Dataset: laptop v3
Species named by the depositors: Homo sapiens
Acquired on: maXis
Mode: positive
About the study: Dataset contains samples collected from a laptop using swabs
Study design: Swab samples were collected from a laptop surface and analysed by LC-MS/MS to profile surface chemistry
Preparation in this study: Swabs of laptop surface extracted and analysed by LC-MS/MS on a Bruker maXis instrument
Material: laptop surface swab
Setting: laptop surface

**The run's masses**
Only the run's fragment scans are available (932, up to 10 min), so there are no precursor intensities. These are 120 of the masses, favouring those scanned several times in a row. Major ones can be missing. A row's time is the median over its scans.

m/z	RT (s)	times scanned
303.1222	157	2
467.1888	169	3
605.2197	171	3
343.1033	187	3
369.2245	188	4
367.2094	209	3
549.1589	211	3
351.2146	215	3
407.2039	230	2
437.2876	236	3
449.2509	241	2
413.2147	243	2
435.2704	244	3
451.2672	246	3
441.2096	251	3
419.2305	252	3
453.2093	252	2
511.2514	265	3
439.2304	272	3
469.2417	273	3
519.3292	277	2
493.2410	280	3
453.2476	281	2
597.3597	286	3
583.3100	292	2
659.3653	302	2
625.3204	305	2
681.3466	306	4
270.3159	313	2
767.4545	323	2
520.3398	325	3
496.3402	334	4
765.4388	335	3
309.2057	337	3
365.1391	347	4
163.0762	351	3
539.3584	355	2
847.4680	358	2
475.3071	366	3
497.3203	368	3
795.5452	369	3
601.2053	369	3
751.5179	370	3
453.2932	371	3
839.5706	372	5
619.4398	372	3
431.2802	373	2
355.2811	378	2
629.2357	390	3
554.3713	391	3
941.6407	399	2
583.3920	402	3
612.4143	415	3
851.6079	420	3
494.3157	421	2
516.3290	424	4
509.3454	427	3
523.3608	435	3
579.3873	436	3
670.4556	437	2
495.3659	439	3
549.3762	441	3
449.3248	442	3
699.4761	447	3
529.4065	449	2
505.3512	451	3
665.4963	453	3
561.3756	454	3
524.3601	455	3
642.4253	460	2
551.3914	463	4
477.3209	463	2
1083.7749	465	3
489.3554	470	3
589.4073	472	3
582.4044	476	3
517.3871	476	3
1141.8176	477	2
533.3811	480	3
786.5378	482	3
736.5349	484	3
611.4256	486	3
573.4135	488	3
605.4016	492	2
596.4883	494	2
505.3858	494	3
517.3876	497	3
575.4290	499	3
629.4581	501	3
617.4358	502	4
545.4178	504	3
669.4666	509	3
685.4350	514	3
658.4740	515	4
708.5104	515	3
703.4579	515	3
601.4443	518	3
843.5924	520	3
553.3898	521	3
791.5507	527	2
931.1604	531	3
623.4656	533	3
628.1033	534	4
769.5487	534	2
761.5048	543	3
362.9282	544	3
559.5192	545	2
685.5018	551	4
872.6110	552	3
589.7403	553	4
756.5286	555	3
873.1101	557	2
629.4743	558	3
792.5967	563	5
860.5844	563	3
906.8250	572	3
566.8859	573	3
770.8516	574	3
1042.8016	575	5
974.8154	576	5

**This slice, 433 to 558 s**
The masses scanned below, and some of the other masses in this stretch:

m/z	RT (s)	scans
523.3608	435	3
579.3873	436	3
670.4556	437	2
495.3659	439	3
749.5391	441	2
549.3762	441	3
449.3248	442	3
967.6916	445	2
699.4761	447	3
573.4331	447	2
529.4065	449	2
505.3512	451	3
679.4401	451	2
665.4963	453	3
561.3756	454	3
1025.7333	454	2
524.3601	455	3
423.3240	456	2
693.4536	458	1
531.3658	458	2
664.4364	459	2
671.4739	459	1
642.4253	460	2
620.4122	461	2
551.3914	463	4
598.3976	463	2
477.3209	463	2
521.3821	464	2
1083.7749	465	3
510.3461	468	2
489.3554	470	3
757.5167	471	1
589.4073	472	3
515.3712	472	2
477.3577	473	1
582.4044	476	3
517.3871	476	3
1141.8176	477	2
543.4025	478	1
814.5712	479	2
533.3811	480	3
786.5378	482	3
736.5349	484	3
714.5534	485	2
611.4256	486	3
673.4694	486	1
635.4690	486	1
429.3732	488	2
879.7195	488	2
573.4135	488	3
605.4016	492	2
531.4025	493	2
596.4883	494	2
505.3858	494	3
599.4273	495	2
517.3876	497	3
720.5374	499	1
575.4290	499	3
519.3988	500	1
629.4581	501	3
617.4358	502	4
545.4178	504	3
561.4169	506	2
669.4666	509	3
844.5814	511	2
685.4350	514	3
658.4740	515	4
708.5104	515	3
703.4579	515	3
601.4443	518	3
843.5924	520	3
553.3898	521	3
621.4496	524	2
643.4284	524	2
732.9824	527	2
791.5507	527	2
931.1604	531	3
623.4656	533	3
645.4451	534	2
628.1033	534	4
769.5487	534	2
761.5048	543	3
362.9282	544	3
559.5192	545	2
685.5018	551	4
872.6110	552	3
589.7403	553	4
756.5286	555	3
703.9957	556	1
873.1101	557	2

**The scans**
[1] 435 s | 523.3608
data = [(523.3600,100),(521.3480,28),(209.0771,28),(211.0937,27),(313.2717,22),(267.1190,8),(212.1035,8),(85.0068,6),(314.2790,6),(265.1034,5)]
Composition C28H52NaO7+; not identified further. Class: Glycerolipids. A better scan would help confirm this.
Fragment ions:
  209.0771: C9H14NaO4+
  211.0937: C9H16NaO4+
  212.1035: C11H16O4+•
  265.1034: C12H18NaO5+
  267.1190: C12H20NaO5+
  313.2717: C19H37O3+
  523.3600: C28H52NaO7+ precursor

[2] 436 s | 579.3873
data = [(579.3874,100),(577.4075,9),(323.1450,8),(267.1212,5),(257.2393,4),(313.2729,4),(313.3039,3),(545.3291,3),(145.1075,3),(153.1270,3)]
Low-mass fragments fit 145.1075 C5H13N4O+. No confident formula. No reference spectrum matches.

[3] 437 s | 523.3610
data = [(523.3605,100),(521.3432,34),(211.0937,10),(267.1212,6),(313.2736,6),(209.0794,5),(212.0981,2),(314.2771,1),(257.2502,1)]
Composition C28H52NaO7+; not identified further.

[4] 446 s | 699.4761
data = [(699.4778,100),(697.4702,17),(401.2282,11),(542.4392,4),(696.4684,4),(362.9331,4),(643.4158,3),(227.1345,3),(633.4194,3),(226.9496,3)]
Mass differences fit C4H8 to 643.4158. No confident formula. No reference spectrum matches.

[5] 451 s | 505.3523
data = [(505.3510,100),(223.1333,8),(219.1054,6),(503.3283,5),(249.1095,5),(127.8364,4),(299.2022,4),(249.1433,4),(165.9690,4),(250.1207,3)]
Ion formula probably C30H49O6+.

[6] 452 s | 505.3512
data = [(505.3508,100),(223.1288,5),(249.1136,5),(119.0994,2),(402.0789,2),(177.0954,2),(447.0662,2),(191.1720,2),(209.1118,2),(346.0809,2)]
Ion formula probably C30H49O6+. A better scan would help confirm this.

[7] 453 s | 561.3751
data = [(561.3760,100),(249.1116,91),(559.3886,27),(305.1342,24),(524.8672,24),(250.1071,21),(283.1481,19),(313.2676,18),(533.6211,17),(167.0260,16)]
No confident formula. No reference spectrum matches.

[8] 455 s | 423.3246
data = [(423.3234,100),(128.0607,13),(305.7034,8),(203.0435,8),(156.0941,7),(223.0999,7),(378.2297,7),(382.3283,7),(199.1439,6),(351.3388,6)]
Ion formula probably C27H44NaO2+. This ion alone may not settle the call.

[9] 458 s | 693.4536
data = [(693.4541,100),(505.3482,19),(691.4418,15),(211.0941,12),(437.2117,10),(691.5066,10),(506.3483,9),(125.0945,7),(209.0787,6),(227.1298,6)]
Ion formula probably C37H66NaO10+.
Fragment ions:
  125.0945: C6H14NaO+
  209.0787: C9H14NaO4+
  211.0941: C9H16NaO4+
  437.2117: C21H34NaO8+
  505.3482: C28H50NaO6+ (C9H16O4 lost)
  693.4541: C37H66NaO10+ precursor

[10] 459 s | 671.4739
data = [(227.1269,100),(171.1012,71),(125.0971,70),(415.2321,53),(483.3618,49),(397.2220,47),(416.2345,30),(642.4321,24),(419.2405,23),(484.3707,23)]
Ion formula probably C37H67O10+.
Fragment ions:
  171.1012: C9H15O3+
  227.1269: C12H19O4+
  397.2220: C21H33O7+
  415.2321: C21H35O8+
  642.4321: C35H62O10+•

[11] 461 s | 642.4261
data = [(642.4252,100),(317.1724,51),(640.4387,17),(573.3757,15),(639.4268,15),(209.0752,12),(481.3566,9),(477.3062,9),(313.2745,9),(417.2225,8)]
No confident formula. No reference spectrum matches.

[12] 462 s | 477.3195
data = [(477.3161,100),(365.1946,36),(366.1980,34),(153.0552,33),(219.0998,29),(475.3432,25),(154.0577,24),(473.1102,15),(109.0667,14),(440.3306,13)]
Low-mass fragments fit 153.0552 C8H9O3+. No confident formula. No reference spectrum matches.

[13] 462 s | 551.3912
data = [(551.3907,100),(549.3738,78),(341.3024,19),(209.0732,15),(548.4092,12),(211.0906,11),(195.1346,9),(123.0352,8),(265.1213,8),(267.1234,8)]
No confident formula. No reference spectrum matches.

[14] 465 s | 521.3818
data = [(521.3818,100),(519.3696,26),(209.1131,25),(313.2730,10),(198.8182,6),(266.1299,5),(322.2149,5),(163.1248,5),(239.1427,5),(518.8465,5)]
No confident formula. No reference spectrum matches.

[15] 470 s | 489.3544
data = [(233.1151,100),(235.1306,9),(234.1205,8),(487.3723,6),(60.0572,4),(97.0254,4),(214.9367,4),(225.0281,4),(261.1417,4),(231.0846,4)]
Ion formula probably C30H49O5+. A better scan would help confirm this.

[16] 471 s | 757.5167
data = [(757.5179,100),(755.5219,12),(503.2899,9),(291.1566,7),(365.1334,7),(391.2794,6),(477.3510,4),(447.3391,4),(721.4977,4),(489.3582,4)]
Mass differences fit 2 H2O to 721.4977. No confident formula. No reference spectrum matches.

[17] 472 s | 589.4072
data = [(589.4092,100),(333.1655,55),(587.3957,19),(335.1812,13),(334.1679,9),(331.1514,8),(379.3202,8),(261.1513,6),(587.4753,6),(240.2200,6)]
Ion formula probably C35H57O7+. A better scan would help confirm this.

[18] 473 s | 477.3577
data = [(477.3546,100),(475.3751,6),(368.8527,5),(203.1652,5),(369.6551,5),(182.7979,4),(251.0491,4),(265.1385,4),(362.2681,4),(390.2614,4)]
Ion formula probably C29H49O5+. A better scan would help confirm this.

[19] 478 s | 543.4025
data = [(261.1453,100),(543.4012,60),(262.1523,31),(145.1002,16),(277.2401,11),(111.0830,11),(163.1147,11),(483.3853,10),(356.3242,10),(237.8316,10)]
No confident formula. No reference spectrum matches.

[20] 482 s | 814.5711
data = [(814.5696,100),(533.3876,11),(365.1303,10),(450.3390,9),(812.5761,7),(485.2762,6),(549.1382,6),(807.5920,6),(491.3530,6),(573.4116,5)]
A weak lead: PC O-38:6, C46H82NO7P, [M+Na]+.

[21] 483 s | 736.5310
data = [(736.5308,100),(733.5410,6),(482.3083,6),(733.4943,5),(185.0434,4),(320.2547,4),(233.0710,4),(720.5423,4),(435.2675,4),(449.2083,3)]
Ion formula probably C40H75NNaO9+. This ion alone may not settle the call.

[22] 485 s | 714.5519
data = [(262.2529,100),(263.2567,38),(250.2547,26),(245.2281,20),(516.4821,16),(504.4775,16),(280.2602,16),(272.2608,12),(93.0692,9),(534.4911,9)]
Composition C40H76NO9+; not identified further. A better scan would help confirm this.

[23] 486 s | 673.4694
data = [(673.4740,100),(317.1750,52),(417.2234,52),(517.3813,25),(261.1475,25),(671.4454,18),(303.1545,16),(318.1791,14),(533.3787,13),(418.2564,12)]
No confident formula. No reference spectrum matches.

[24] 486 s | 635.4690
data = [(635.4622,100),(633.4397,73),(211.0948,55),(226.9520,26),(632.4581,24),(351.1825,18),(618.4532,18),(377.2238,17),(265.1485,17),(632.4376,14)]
No confident formula. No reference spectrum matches.

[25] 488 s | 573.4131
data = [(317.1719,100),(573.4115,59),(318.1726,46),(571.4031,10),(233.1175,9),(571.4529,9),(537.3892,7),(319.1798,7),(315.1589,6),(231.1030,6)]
Ion C33H58NaO6+, likely [M+Na]+ of C33H58O6; structure open. A better scan would help confirm this.
Fragment ions:
  231.1030: C14H15O3+
  233.1175: C14H17O3+
  317.1719: C17H26NaO4+
  573.4115: C33H58NaO6+ precursor

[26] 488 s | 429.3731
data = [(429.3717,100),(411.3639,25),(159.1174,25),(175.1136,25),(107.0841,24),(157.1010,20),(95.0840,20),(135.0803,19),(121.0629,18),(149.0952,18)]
Composition C29H49O2+; not identified further.

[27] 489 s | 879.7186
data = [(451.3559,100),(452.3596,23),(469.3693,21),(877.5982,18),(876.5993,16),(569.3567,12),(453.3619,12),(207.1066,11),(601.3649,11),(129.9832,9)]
Ion formula probably C58H96NaO4+. A better scan would help confirm this.
Fragment ions:
  469.3693: C31H49O3+
  569.3567: C36H50NaO4+

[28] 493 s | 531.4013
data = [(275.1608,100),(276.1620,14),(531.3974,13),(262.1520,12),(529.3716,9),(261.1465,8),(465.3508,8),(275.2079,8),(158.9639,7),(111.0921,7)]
Ion formula probably C33H55O5+. A better scan would help confirm this. Much of the strong signal is not assigned to this ion.

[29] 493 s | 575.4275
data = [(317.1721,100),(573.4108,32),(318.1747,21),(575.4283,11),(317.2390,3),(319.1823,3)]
Ion formula probably C35H59O6+. A better scan would help confirm this.

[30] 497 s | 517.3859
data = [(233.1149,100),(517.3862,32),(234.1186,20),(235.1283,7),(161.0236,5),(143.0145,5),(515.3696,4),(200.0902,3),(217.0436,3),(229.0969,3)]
Ion C30H54NaO5+, likely [M+Na]+ of C30H54O5; structure open. A better scan would help confirm this.
Fragment ions:
  233.1149: C12H18NaO3+
  517.3862: C30H54NaO5+ precursor

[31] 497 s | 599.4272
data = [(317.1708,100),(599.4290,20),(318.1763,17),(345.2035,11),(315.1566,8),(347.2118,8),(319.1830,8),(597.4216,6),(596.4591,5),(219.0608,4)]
Ion formula probably C35H60NaO6+.
Fragment ions:
  315.1566: C17H24NaO4+
  317.1708: C17H26NaO4+
  345.2035: C19H30NaO4+

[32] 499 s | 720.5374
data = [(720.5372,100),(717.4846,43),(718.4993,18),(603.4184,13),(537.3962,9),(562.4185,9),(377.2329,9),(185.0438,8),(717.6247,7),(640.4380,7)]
Ion formula probably C40H75NNaO8+. This ion alone may not settle the call.

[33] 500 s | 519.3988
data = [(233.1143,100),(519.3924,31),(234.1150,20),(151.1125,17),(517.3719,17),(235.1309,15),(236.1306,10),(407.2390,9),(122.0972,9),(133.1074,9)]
Low-mass fragments fit 151.1125 C10H15O+, 122.0972 C8H12N+. No confident formula. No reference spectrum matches.

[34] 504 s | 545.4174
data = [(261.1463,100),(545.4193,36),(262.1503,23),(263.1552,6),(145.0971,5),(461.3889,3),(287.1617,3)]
Ion formula probably C32H58NaO5+.
Fragment ions:
  261.1463: C14H22NaO3+
  545.4193: C32H58NaO5+ precursor

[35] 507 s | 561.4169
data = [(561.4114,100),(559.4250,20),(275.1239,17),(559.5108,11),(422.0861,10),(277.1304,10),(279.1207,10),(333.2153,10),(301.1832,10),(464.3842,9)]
Ion formula probably C34H57O6+. A better scan would help confirm this.

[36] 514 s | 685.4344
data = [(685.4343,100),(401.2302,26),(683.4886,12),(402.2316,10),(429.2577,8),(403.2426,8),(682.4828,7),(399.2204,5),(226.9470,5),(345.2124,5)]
Ion formula probably C42H63NaO4P+. This ion alone may not settle the call.

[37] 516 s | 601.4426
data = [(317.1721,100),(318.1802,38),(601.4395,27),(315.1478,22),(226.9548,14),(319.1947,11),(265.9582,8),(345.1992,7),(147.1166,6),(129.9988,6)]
Ion formula probably C37H61O6+. A better scan would help confirm this.

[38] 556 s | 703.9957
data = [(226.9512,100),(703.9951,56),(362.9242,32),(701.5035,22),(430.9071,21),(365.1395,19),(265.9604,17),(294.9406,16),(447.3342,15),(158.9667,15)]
Tentative formulas, best first: C19H22BrF3NO19+, score 0.50. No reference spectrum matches.

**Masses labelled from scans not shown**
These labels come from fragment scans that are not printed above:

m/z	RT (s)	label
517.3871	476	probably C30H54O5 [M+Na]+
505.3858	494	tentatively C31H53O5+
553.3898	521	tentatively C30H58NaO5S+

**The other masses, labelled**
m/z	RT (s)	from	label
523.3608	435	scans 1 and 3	probably C28H52NaO7+
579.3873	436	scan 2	unassigned
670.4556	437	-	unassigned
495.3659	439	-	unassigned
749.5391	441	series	likely a PEG-type polymer or detergent, in a series with steps of C2H4O
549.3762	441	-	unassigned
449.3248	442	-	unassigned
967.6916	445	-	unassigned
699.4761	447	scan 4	unassigned
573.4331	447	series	likely a PEG-type polymer or detergent, in a series with steps of C2H4O
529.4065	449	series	likely a PEG-type polymer or detergent, in a series with steps of C2H4O
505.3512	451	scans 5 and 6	tentatively C30H49O6+
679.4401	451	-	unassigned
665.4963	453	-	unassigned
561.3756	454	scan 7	unassigned
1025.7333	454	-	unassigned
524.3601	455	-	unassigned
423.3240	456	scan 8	tentatively C27H44NaO2+
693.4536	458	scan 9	tentatively C37H66NaO10+
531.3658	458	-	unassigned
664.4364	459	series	likely a PEG-type polymer or detergent, in a series with steps of C2H4O
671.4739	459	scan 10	tentatively C37H67O10+
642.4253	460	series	likely a PEG-type polymer or detergent, in a series with steps of C2H4O
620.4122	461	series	likely a PEG-type polymer or detergent, in a series with steps of C2H4O
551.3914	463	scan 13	unassigned
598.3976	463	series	likely a PEG-type polymer or detergent, in a series with steps of C2H4O
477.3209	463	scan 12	unassigned
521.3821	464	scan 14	unassigned
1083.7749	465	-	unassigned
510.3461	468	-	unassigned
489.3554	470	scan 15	tentatively C30H49O5+
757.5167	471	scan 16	unassigned
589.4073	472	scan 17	tentatively C35H57O7+
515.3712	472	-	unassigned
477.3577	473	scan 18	tentatively C29H49O5+
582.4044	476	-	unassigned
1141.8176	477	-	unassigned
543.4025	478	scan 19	unassigned
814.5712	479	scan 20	tentatively PC O-38:6, C46H82NO7P [M+Na]+
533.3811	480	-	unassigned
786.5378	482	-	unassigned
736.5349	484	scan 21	tentatively C40H75NNaO9+
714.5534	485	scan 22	probably C40H76NO9+
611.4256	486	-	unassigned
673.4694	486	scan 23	unassigned
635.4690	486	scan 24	unassigned
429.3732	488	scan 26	probably C29H49O2+
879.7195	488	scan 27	tentatively C58H96NaO4+
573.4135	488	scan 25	probably C33H58O6 [M+Na]+
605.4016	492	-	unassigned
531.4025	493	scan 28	tentatively C33H55O5+ (the spectrum may be mixed)
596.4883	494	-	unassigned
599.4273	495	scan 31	tentatively C35H60NaO6+
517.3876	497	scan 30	probably C30H54O5 [M+Na]+
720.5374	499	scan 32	tentatively C40H75NNaO8+
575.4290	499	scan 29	tentatively C35H59O6+
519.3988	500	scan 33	unassigned
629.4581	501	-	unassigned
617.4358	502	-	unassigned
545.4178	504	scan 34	tentatively C32H58NaO5+
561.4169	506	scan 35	tentatively C34H57O6+
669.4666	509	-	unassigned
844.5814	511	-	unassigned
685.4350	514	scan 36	tentatively C42H63NaO4P+
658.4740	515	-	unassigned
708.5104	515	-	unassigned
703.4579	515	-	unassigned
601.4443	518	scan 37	tentatively C37H61O6+
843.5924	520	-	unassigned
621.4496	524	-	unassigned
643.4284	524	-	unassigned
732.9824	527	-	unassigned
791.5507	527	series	likely a PEG-type polymer or detergent, in a series with steps of C2H4O
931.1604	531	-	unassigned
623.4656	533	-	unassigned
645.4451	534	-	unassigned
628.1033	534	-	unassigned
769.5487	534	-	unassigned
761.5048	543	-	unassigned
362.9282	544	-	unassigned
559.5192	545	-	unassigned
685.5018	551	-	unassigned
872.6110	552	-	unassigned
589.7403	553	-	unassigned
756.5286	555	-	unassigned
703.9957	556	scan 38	unassigned
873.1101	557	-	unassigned